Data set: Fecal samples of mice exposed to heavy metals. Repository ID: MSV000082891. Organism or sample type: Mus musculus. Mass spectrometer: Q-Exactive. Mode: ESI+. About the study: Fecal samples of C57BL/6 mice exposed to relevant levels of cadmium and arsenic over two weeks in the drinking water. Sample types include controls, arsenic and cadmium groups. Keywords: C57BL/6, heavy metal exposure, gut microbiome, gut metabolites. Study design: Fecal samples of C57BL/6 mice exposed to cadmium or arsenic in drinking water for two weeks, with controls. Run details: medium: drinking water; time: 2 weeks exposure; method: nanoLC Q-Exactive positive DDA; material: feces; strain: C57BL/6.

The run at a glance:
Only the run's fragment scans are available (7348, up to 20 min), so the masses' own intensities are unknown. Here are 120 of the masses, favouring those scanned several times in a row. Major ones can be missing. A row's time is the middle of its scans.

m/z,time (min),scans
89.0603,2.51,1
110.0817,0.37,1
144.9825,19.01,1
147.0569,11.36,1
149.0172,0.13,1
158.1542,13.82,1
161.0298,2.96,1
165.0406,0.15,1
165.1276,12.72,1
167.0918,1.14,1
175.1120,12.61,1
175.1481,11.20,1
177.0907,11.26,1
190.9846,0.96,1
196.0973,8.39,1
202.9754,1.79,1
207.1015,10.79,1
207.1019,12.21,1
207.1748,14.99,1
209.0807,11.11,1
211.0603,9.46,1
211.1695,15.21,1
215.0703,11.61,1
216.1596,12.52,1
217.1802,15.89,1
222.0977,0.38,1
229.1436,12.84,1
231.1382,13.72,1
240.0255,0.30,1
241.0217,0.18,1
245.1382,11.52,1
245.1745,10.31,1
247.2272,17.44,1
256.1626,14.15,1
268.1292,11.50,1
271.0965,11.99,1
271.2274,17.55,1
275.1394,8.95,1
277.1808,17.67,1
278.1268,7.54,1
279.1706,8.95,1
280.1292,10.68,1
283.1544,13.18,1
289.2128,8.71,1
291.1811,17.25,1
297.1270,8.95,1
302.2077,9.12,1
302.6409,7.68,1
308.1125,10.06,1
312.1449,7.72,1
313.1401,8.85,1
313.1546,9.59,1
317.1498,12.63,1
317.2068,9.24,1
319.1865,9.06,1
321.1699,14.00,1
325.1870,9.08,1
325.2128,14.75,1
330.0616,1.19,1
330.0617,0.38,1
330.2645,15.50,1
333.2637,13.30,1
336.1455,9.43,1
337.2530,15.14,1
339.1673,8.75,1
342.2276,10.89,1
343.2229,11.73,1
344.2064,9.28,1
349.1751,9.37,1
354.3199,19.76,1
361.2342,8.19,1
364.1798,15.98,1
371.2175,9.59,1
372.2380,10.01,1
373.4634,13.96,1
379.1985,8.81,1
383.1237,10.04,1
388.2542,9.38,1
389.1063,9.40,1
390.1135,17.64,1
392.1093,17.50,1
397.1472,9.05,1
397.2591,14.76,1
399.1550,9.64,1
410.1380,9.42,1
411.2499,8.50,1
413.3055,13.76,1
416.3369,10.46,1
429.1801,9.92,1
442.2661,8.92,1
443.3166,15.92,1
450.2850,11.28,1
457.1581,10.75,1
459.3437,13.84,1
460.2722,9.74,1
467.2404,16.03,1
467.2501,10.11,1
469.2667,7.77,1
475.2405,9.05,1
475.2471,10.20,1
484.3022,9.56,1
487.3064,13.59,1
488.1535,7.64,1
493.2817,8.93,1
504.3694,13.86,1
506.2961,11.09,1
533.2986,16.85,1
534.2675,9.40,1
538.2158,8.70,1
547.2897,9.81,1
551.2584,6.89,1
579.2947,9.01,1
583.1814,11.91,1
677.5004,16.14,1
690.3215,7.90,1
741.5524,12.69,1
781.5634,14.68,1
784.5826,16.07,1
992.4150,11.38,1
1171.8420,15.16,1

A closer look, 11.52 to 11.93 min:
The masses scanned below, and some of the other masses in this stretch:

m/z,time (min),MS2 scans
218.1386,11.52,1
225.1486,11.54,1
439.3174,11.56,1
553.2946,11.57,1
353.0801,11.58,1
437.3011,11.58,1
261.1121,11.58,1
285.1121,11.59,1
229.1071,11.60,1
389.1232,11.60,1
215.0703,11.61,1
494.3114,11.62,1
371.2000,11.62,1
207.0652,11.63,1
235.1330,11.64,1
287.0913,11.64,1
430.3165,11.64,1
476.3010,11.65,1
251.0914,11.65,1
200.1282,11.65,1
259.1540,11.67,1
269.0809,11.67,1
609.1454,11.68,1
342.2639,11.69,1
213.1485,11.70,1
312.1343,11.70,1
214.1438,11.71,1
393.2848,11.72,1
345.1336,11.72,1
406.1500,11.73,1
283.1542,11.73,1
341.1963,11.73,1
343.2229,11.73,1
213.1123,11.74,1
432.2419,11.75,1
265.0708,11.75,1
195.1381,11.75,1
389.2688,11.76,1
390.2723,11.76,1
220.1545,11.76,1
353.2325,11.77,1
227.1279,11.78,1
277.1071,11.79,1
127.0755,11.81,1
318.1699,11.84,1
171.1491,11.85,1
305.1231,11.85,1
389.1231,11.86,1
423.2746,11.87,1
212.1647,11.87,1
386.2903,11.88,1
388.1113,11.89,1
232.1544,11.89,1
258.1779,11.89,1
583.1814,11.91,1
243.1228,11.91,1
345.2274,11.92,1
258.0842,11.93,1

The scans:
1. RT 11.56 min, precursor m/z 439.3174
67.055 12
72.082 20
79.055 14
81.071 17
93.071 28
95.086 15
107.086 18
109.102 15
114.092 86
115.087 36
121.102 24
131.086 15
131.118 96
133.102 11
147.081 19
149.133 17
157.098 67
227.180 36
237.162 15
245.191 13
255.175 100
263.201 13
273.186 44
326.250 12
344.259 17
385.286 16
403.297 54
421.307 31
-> Likely formula C24H42N2O5 ([M+H]+, ion C24H43N2O5+). Estimated probability 0.87.
Peak assignments:
- 421.307 = C24H41N2O4+ (H2O lost)
- 403.297 = C24H39N2O3+ (2 H2O lost)
- 385.286 = C24H37N2O2+ (3 H2O lost)
- 344.259 = C22H34NO2+
- 326.250 = C22H32NO+
- 263.201 = C17H27O2+
- 245.191 = C17H25O+
- 237.162 = C13H21N2O2+
- 227.180 = C17H23+
- 157.098 = C7H13N2O2+
- 149.133 = C11H17+
- 147.081 = C10H11O+
- 133.102 = C10H13+
- 131.118 = C6H15N2O+
- 131.086 = C10H11+
- 121.102 = C9H13+
- 115.087 = C5H11N2O+
- 114.092 = C6H12NO+
- 109.102 = C8H13+
- 107.086 = C8H11+
- 95.086 = C7H11+
- 93.071 = C7H9+
- 81.071 = C6H9+
- 79.055 = C6H7+
- 72.082 = C4H10N+
- 67.055 = C5H7+

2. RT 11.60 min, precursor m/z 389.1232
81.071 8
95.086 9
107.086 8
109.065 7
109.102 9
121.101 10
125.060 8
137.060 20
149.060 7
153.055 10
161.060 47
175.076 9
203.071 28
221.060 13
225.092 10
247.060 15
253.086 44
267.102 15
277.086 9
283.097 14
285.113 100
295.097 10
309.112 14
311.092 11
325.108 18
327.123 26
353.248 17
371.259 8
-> Likely formula C20H20O8 ([M+H]+, ion C20H21O8+). Estimated probability 0.85.
Peak assignments:
- 327.123 = C19H19O5+ (CH2O3 lost)
- 325.108 = C19H17O5+ (CH2O2 + H2O lost)
- 311.092 = C18H15O5+ (C2H6O3 lost)
- 309.112 = C19H17O4+ (CH4O4 lost)
- 295.097 = C18H15O4+ (C2H6O4 lost)
- 285.113 = C17H17O4+
- 283.097 = C17H15O4+
- 277.086 = C18H13O3+
- 267.102 = C17H15O3+
- 253.086 = C16H13O3+
- 247.060 = C13H11O5+
- 225.092 = C15H13O2+
- 221.060 = C15H9O2+
- 203.071 = C12H11O3+
- 175.076 = C11H11O2+
- 161.060 = C10H9O2+
- 153.055 = C8H9O3+
- 149.060 = C9H9O2+
- 137.060 = C8H9O2+
- 125.060 = C7H9O2+
- 121.101 = C9H13+
- 109.102 = C8H13+
- 109.065 = C7H9O+
- 107.086 = C8H11+
- 95.086 = C7H11+
- 81.071 = C6H9+
Ranked candidates for C20H20O8 [M+H]+:
- COc1cc(C2OC(O)C3C(c4ccc(O)c(OC)c4)OC(=O)C23)ccc1O: 11%
- none of these: 89%

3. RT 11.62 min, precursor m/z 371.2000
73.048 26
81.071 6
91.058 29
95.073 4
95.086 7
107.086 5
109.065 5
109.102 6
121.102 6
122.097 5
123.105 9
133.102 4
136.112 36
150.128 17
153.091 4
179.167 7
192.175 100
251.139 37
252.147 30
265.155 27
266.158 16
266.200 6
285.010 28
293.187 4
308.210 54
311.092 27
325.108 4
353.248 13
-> By mass alone: 150.128 C10H16N+, 136.112 C9H14N+, 121.102 C9H13+, 109.102 C8H13+, 107.086 C8H11+, 95.086 C7H11+, 81.071 C6H9+. Candidate ion formulas, none certain: C18H31N2O4S+, score 0.11. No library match.

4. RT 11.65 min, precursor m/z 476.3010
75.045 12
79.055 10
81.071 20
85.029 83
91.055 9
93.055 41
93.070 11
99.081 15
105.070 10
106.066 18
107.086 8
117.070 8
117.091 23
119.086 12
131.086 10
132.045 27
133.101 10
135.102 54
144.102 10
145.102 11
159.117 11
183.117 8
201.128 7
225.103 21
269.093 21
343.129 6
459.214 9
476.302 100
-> Ion formula probably C27H42NO6+. Estimated probability 0.83.
Peak assignments:
- 476.302 = C27H42NO6+ precursor
- 201.128 = C14H17O+
- 183.117 = C14H15+
- 159.117 = C12H15+
- 145.102 = C11H13+
- 144.102 = C7H14NO2+
- 135.102 = C6H15O3+
- 133.101 = C10H13+
- 132.045 = C8H6NO+
- 131.086 = C10H11+
- 119.086 = C9H11+
- 117.091 = C6H13O2+
- 117.070 = C9H9+
- 107.086 = C8H11+
- 106.066 = C7H8N+
- 105.070 = C8H9+
- 99.081 = C6H11O+
- 93.070 = C7H9+
- 93.055 = C3H9O3+
- 91.055 = C7H7+
- 85.029 = C4H5O2+
- 81.071 = C6H9+
- 79.055 = C6H7+
- 75.045 = C3H7O2+

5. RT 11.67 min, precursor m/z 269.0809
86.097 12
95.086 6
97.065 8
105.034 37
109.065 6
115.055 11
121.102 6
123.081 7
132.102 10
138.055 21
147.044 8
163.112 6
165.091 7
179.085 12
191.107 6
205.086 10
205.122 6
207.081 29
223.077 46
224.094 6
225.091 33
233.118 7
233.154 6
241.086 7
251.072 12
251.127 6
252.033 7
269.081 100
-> Losses from the precursor: H2O to 251.072, CO to 241.086, CO2 to 225.091, CH2O2 to 223.077. By mass alone: 115.055 C9H7+, 97.065 C6H9O+, 95.086 C7H11+, 86.097 C5H12N+. Possible markers: 86.097 (leucine or isoleucine immonium). Candidate ion formulas, none certain: C8H17N2O6S+, score 0.18. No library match.

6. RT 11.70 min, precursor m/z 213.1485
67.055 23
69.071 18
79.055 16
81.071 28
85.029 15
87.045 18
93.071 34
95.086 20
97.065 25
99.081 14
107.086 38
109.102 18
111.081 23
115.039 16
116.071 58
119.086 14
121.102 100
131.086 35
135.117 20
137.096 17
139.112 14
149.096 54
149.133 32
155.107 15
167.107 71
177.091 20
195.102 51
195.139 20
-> Losses from the precursor: H2O to 195.139, C2H6O to 167.107, CH2O2 + H2O to 149.133. By mass alone: 149.133 C11H17+, 135.117 C10H15+, 121.102 C9H13+, 115.039 C5H7O3+, 109.102 C8H13+, 107.086 C8H11+, 99.081 C6H11O+, 97.065 C6H9O+, 95.086 C7H11+, 93.071 C7H9+, 87.045 C4H7O2+, 85.029 C4H5O2+, 81.071 C6H9+, 79.055 C6H7+, 69.071 C5H9+, 67.055 C5H7+. Formula: undetermined. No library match.

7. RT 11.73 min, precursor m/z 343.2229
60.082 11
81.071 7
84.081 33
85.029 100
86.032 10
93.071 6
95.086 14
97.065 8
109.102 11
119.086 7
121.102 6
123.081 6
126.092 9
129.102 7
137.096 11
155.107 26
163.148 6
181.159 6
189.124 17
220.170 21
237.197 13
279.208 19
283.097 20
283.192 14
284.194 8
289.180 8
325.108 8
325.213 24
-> Ion formula probably C17H31N2O5+. This scan alone may not settle the call. Estimated probability 0.62.
Peak assignments:
- 325.213 = C17H29N2O4+ (H2O lost)
- 283.192 = C16H27O4+ (CH4N2O lost)
- 279.208 = C16H27N2O2+ (CH2O2 + H2O lost)
- 237.197 = C14H25N2O+
- 220.170 = C14H22NO+
- 189.124 = C8H17N2O3+
- 181.159 = C12H21O+
- 163.148 = C12H19+
- 155.107 = C9H15O2+
- 137.096 = C9H13O+
- 129.102 = C6H13N2O+
- 126.092 = C7H12NO+
- 123.081 = C8H11O+
- 121.102 = C9H13+
- 119.086 = C9H11+
- 109.102 = C8H13+
- 97.065 = C6H9O+
- 95.086 = C7H11+
- 93.071 = C7H9+
- 85.029 = C4H5O2+
- 84.081 = C5H10N+
- 81.071 = C6H9+
- 60.082 = C3H10N+

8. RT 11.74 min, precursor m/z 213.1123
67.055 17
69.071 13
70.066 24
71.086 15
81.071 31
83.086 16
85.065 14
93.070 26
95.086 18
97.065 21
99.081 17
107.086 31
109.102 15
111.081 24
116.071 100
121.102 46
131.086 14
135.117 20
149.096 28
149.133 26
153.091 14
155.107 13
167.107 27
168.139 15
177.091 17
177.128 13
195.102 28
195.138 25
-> Losses from the precursor: H2O to 195.102, CH2O2 to 167.107, CH2O2 + H2O to 149.096, C5H8O4 to 81.071. By mass alone: 135.117 C10H15+, 121.102 C9H13+, 109.102 C8H13+, 107.086 C8H11+, 99.081 C6H11O+, 97.065 C6H9O+, 95.086 C7H11+, 93.070 C7H9+, 85.065 C5H9O+, 83.086 C6H11+, 81.071 C6H9+, 71.086 C5H11+, 70.066 C4H8N+, 69.071 C5H9+, 67.055 C5H7+. Possible markers: 70.066 (proline immonium). Formula: undetermined. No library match.

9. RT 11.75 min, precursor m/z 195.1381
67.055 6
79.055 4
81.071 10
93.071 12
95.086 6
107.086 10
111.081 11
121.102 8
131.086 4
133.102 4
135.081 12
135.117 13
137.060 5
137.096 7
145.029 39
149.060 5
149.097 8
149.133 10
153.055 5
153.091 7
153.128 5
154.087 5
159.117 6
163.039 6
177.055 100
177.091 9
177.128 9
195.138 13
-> Composition C12H19O2+; not identified further. Much of the strong signal is not assigned to this ion.

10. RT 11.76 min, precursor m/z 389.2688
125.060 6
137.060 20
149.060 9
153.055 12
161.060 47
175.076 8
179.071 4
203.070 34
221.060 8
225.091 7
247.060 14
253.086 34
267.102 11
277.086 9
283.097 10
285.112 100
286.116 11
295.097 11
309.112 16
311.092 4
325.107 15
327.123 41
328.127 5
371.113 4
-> Ion formula probably C24H37O4+. Much of the strong signal is not assigned to this ion.

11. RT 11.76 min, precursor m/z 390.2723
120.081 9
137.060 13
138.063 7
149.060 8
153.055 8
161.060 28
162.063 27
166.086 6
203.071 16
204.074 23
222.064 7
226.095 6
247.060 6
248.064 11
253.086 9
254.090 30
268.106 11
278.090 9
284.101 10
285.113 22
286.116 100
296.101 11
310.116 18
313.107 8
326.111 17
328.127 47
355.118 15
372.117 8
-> Ion formula probably C24H37O4+. What was isolated is the M+1 isotope of that ion.

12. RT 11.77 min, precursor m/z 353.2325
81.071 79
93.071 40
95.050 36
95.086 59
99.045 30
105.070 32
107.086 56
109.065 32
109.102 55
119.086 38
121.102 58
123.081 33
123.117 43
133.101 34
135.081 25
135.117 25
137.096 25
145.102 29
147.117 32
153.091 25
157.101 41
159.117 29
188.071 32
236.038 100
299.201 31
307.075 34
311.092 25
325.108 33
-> Likely formula C20H32O5 ([M+H]+, ion C20H33O5+). Estimated probability 0.92.
Peak assignments:
- 299.201 = C20H27O2+ (3 H2O lost)
- 159.117 = C12H15+
- 157.101 = C12H13+
- 153.091 = C9H13O2+
- 147.117 = C11H15+
- 145.102 = C11H13+
- 137.096 = C9H13O+
- 135.117 = C10H15+
- 135.081 = C9H11O+
- 133.101 = C10H13+
- 123.117 = C9H15+
- 123.081 = C8H11O+
- 121.102 = C9H13+
- 119.086 = C9H11+
- 109.102 = C8H13+
- 109.065 = C7H9O+
- 107.086 = C8H11+
- 105.070 = C8H9+
- 99.045 = C5H7O2+
- 95.086 = C7H11+
- 95.050 = C6H7O+
- 93.071 = C7H9+
- 81.071 = C6H9+

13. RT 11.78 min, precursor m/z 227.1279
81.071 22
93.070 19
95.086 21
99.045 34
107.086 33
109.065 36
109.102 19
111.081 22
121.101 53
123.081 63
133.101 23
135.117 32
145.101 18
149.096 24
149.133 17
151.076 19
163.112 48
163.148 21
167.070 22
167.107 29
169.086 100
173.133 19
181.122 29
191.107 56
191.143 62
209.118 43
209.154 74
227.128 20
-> Likely formula C12H18O4 ([M+H]+, ion C12H19O4+). Estimated probability 0.87.
Peak assignments:
- 227.128 = C12H19O4+ precursor
- 209.118 = C12H17O3+ (H2O lost)
- 191.107 = C12H15O2+ (2 H2O lost)
- 181.122 = C11H17O2+ (CH2O2 lost)
- 169.086 = C9H13O3+ (C3H6O lost)
- 167.107 = C10H15O2+ (C2H4O2 lost)
- 167.070 = C9H11O3+ (C3H8O lost)
- 163.112 = C11H15O+ (CH2O2 + H2O lost)
- 151.076 = C9H11O2+ (C3H8O2 lost)
- 149.133 = C11H17+ (CH2O4 lost)
- 149.096 = C10H13O+ (C2H6O3 lost)
- 145.101 = C11H13+
- 135.117 = C10H15+ (C2H4O4 lost)
- 133.101 = C10H13+ (C2H6O4 lost)
- 123.081 = C8H11O+
- 121.101 = C9H13+
- 111.081 = C7H11O+
- 109.102 = C8H13+
- 109.065 = C7H9O+
- 107.086 = C8H11+
- 99.045 = C5H7O2+
- 95.086 = C7H11+
- 93.070 = C7H9+
- 81.071 = C6H9+

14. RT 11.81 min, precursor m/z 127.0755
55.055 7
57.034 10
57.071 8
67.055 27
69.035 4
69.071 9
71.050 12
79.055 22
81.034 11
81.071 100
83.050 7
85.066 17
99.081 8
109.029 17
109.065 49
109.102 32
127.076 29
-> Likely formula C7H10O2 ([M+H]+, ion C7H11O2+). Estimated probability 0.84.
Peak assignments:
- 127.076 = C7H11O2+ precursor
- 109.065 = C7H9O+ (H2O lost)
- 99.081 = C6H11O+ (CO lost)
- 85.066 = C5H9O+ (C2H2O lost)
- 83.050 = C5H7O+ (C2H4O lost)
- 81.071 = C6H9+ (CH2O2 lost)
- 81.034 = C5H5O+ (C2H6O lost)
- 79.055 = C6H7+ (CH4O2 lost)
- 71.050 = C4H7O+ (C3H4O lost)
- 69.071 = C5H9+ (C2H2O2 lost)
- 69.035 = C4H5O+ (C3H6O lost)
- 67.055 = C5H7+ (C2H4O2 lost)
- 57.071 = C4H9+ (C3H2O2 lost)
- 57.034 = C3H5O+ (C4H6O lost)
- 55.055 = C4H7+ (C3H4O2 lost)
Ranked candidates for C7H10O2 [M+H]+:
- 5-methylhex-4-ene-2,3-dione, CC(=O)C(=O)C=C(C)C: 4%
- 2-oxohept-3-enal, CCCC=CC(=O)C=O: 4%
- CC1CC(C)C(=O)C1=O: 4%
- 2-methylhex-2-enedial, CC(C=O)=CCCC=O: 4%
- none of these: 84%

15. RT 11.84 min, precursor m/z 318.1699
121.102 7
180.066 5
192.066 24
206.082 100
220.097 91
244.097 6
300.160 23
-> Composition C18H24NO4+; not identified further. Estimated probability 0.99.
Peak assignments:
- 300.160 = C18H22NO3+ (H2O lost)
- 244.097 = C14H14NO3+ (C4H10O lost)
- 220.097 = C12H14NO3+ (C6H10O lost)
- 206.082 = C11H12NO3+
- 192.066 = C10H10NO3+
- 180.066 = C9H10NO3+
- 121.102 = C9H13+

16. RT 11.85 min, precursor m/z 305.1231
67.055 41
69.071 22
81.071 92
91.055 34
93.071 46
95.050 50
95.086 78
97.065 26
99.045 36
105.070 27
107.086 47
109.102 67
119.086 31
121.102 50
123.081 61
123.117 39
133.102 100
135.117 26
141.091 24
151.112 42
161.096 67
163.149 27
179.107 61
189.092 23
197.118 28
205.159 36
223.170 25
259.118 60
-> Likely formula C13H20O8 ([M+H]+, ion C13H21O8+). Estimated probability 0.98.
Peak assignments:
- 259.118 = C12H19O6+ (CH2O2 lost)
- 197.118 = C11H17O3+
- 189.092 = C12H13O2+
- 179.107 = C11H15O2+
- 161.096 = C11H13O+
- 151.112 = C10H15O+
- 141.091 = C8H13O2+
- 135.117 = C10H15+
- 133.102 = C10H13+
- 123.117 = C9H15+
- 123.081 = C8H11O+
- 121.102 = C9H13+
- 119.086 = C9H11+
- 109.102 = C8H13+
- 107.086 = C8H11+
- 105.070 = C8H9+
- 99.045 = C5H7O2+
- 97.065 = C6H9O+
- 95.086 = C7H11+
- 95.050 = C6H7O+
- 93.071 = C7H9+
- 91.055 = C7H7+
- 81.071 = C6H9+
- 69.071 = C5H9+
- 67.055 = C5H7+
Ranked candidates for C13H20O8 [M+H]+:
- nonane-1,1,9,9-tetracarboxylic acid, O=C(O)C(CCCCCCCC(C(=O)O)C(=O)O)C(=O)O: 16%
- nonane-1,1,1,9-tetracarboxylic acid, O=C(O)CCCCCCCCC(C(=O)O)(C(=O)O)C(=O)O: 15%
- none of these: 69%

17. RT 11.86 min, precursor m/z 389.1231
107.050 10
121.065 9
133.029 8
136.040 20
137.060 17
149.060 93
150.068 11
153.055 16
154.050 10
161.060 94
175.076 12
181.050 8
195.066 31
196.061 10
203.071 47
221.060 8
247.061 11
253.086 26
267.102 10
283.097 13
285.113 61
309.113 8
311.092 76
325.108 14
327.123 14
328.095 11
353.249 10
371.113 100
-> Likely formula C20H20O8 ([M+H]+, ion C20H21O8+). Estimated probability 0.93.
Peak assignments:
- 371.113 = C20H19O7+ (H2O lost)
- 328.095 = C18H16O6+•
- 327.123 = C19H19O5+ (CH2O3 lost)
- 325.108 = C19H17O5+ (CH2O2 + H2O lost)
- 311.092 = C18H15O5+ (C2H6O3 lost)
- 309.113 = C19H17O4+ (CH4O4 lost)
- 285.113 = C17H17O4+
- 283.097 = C17H15O4+
- 267.102 = C17H15O3+
- 253.086 = C16H13O3+
- 247.061 = C13H11O5+
- 221.060 = C15H9O2+
- 203.071 = C12H11O3+
- 195.066 = C10H11O4+
- 181.050 = C9H9O4+
- 175.076 = C11H11O2+
- 161.060 = C10H9O2+
- 153.055 = C8H9O3+
- 150.068 = C9H10O2+•
- 149.060 = C9H9O2+
- 137.060 = C8H9O2+
- 133.029 = C8H5O2+
- 121.065 = C8H9O+
- 107.050 = C7H7O+

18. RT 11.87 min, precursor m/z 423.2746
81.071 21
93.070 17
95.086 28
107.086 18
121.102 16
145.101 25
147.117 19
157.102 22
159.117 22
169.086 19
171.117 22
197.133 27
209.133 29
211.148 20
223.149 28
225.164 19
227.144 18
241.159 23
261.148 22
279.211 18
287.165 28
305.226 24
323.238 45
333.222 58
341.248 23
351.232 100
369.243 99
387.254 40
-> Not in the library, but it fragments like 3a-7,12-diketo-cholanic-acid (CC(CCC(=O)O)C1CCC2C3C(=O)CC4CC(O)CCC4(C)C3CC(=O)C12C) offset by +18.0106 = +H2O. 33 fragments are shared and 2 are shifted. Ion formula C24H39O6+. Likely change: water added: a hydrated form, or a less dehydrated ion of the same compound. The formula is firmer than the structure.
Peak assignments:
- 387.254 = C24H35O4+ (2 H2O lost)
- 369.243 = C24H33O3+ (3 H2O lost)
- 351.232 = C24H31O2+
- 341.248 = C23H33O2+
- 333.222 = C24H29O+
- 323.238 = C23H31O+
- 305.226 = C23H29+
- 227.144 = C16H19O+
- 223.149 = C17H19+
- 211.148 = C16H19+
- 209.133 = C16H17+
- 197.133 = C15H17+
- 171.117 = C13H15+
- 159.117 = C12H15+
- 157.102 = C12H13+
- 147.117 = C11H15+
- 145.101 = C11H13+
- 121.102 = C9H13+
- 107.086 = C8H11+
- 95.086 = C7H11+
- 93.070 = C7H9+

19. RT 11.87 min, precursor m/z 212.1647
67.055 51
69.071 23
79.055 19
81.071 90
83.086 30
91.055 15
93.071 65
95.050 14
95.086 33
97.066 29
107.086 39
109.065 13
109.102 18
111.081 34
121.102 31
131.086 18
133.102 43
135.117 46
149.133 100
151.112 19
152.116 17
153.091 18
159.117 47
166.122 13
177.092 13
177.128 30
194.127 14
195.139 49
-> Composition C12H22NO2+; not identified further. Estimated probability 1.00.
Peak assignments:
- 195.139 = C12H19O2+ (NH3 lost)
- 177.128 = C12H17O+ (H2O + NH3 lost)
- 159.117 = C12H15+ (2 H2O + NH3 lost)
- 153.091 = C9H13O2+ (C3H9N lost)
- 151.112 = C10H15O+ (C2H7NO lost)
- 149.133 = C11H17+ (CH5NO2 lost)
- 135.117 = C10H15+ (C2H7NO2 lost)
- 133.102 = C10H13+
- 131.086 = C10H11+
- 121.102 = C9H13+ (C3H9NO2 lost)
- 111.081 = C7H11O+
- 109.102 = C8H13+
- 109.065 = C7H9O+
- 107.086 = C8H11+
- 97.066 = C6H9O+
- 95.086 = C7H11+
- 95.050 = C6H7O+
- 93.071 = C7H9+
- 91.055 = C7H7+
- 83.086 = C6H11+
- 81.071 = C6H9+
- 79.055 = C6H7+
- 69.071 = C5H9+
- 67.055 = C5H7+

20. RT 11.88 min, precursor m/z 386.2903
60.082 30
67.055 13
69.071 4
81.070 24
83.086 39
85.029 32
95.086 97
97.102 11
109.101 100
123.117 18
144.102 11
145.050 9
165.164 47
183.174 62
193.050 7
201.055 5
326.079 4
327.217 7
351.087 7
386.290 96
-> Likely formula C21H39NO5 ([M+H]+, ion C21H40NO5+). Estimated probability 0.82.
Peak assignments:
- 386.290 = C21H40NO5+ precursor
- 327.217 = C18H31O5+ (C3H9N lost)
- 183.174 = C12H23O+
- 165.164 = C12H21+
- 145.050 = C6H9O4+
- 144.102 = C7H14NO2+
- 123.117 = C9H15+
- 109.101 = C8H13+
- 97.102 = C7H13+
- 95.086 = C7H11+
- 85.029 = C4H5O2+
- 83.086 = C6H11+
- 81.070 = C6H9+
- 69.071 = C5H9+
- 67.055 = C5H7+
- 60.082 = C3H10N+

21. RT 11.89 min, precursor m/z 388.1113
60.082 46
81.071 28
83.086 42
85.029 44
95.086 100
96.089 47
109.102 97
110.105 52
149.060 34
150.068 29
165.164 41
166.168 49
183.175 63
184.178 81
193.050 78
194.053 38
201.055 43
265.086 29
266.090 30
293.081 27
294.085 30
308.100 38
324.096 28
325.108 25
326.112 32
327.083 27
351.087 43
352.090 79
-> Losses from the precursor: 2 H2O to 352.090, CH2O2 + H2O to 324.096. By mass alone: 165.164 C12H21+, 109.102 C8H13+, 95.086 C7H11+, 85.029 C4H5O2+, 83.086 C6H11+, 81.071 C6H9+, 60.082 C3H10N+. Possible markers: 85.029 (the acylcarnitine marker). Formula: undetermined. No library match.

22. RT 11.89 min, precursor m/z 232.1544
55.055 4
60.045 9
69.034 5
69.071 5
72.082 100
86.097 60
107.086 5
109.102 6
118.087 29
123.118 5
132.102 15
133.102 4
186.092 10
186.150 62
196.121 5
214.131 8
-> Level 3: related to the [M+H]+ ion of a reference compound, CCCC(NC(=O)CC)C(=O)O, with +C3H6O (+58.0419 Da). (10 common, 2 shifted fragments) Formula C11H21NO4, [M+H]+. The formula is firmer than the structure.
Peak assignments:
- 186.150 = C10H20NO2+ (CH2O2 lost)
- 132.102 = C6H14NO2+
- 118.087 = C5H12NO2+
- 86.097 = C5H12N+
- 72.082 = C4H10N+
- 69.071 = C5H9+
- 60.045 = C2H6NO+
- 55.055 = C4H7+

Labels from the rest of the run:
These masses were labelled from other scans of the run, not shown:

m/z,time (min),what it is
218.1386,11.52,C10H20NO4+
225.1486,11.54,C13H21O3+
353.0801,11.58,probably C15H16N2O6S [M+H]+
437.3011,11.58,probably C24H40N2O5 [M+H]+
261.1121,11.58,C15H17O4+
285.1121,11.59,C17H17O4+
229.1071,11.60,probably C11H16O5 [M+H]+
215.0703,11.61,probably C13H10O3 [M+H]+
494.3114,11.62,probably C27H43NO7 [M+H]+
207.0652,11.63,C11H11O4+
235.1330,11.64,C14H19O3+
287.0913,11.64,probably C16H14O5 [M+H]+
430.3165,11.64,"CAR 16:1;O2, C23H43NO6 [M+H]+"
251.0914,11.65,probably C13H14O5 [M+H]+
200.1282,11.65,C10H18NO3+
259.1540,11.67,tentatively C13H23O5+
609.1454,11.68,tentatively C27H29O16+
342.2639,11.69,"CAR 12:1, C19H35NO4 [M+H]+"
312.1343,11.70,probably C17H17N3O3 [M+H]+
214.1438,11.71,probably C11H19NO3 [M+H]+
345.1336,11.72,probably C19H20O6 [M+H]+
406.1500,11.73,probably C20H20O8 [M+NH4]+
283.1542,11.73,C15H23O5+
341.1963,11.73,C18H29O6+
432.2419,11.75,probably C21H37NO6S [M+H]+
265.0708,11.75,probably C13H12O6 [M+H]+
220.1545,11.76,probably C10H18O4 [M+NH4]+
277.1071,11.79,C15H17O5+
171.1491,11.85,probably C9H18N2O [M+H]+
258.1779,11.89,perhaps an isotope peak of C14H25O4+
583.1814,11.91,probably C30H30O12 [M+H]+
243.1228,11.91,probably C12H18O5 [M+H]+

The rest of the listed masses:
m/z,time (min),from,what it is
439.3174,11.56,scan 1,probably C24H42N2O5 [M+H]+
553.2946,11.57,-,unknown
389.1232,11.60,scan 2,probably C20H20O8 [M+H]+
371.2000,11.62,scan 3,unknown
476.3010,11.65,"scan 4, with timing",probably [M+H-H2O]+ of the molecule that gives 494.3114 (C27H43NO7)
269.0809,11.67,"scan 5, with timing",probably [M+H-H2O]+ of the molecule that gives 287.0913 (C16H14O5)
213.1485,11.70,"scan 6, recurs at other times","unknown (perhaps background, or a peak's tail)"
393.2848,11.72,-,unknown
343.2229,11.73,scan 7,tentatively C17H31N2O5+
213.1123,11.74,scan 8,unknown
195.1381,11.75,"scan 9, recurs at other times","probably C12H19O2+ (the spectrum may be mixed) (perhaps background, or a peak's tail)"
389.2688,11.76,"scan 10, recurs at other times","tentatively C24H37O4+ (the spectrum may be mixed) (perhaps background, or a peak's tail)"
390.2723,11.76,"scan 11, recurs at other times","perhaps an isotope peak of C24H37O4+ (perhaps background, or a peak's tail)"
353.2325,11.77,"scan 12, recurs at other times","probably C20H32O5 [M+H]+ (perhaps background, or a peak's tail)"
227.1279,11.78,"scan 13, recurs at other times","probably C12H18O4 [M+H]+ (perhaps background, or a peak's tail)"
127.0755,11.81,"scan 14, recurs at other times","probably C7H10O2 [M+H]+ (perhaps background, or a peak's tail)"
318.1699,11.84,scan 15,C18H24NO4+
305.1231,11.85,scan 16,probably C13H20O8 [M+H]+
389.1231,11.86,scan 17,probably C20H20O8 [M+H]+
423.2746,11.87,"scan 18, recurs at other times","C24H39O6+ (perhaps background, or a peak's tail)"
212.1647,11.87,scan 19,C12H22NO2+
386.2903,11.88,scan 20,probably C21H39NO5 [M+H]+
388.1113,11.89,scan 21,unknown
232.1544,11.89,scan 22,probably C11H21NO4 [M+H]+
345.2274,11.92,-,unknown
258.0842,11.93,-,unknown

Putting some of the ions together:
- At 11.62 min, 2 masses probably come from one molecule, C27H43NO7: 494.3114 [M+H]+ and 476.3010 [M+H-H2O]+.
- At 11.64 min, 2 masses probably come from one molecule, C16H14O5: 287.0913 [M+H]+ and 269.0809 [M+H-H2O]+.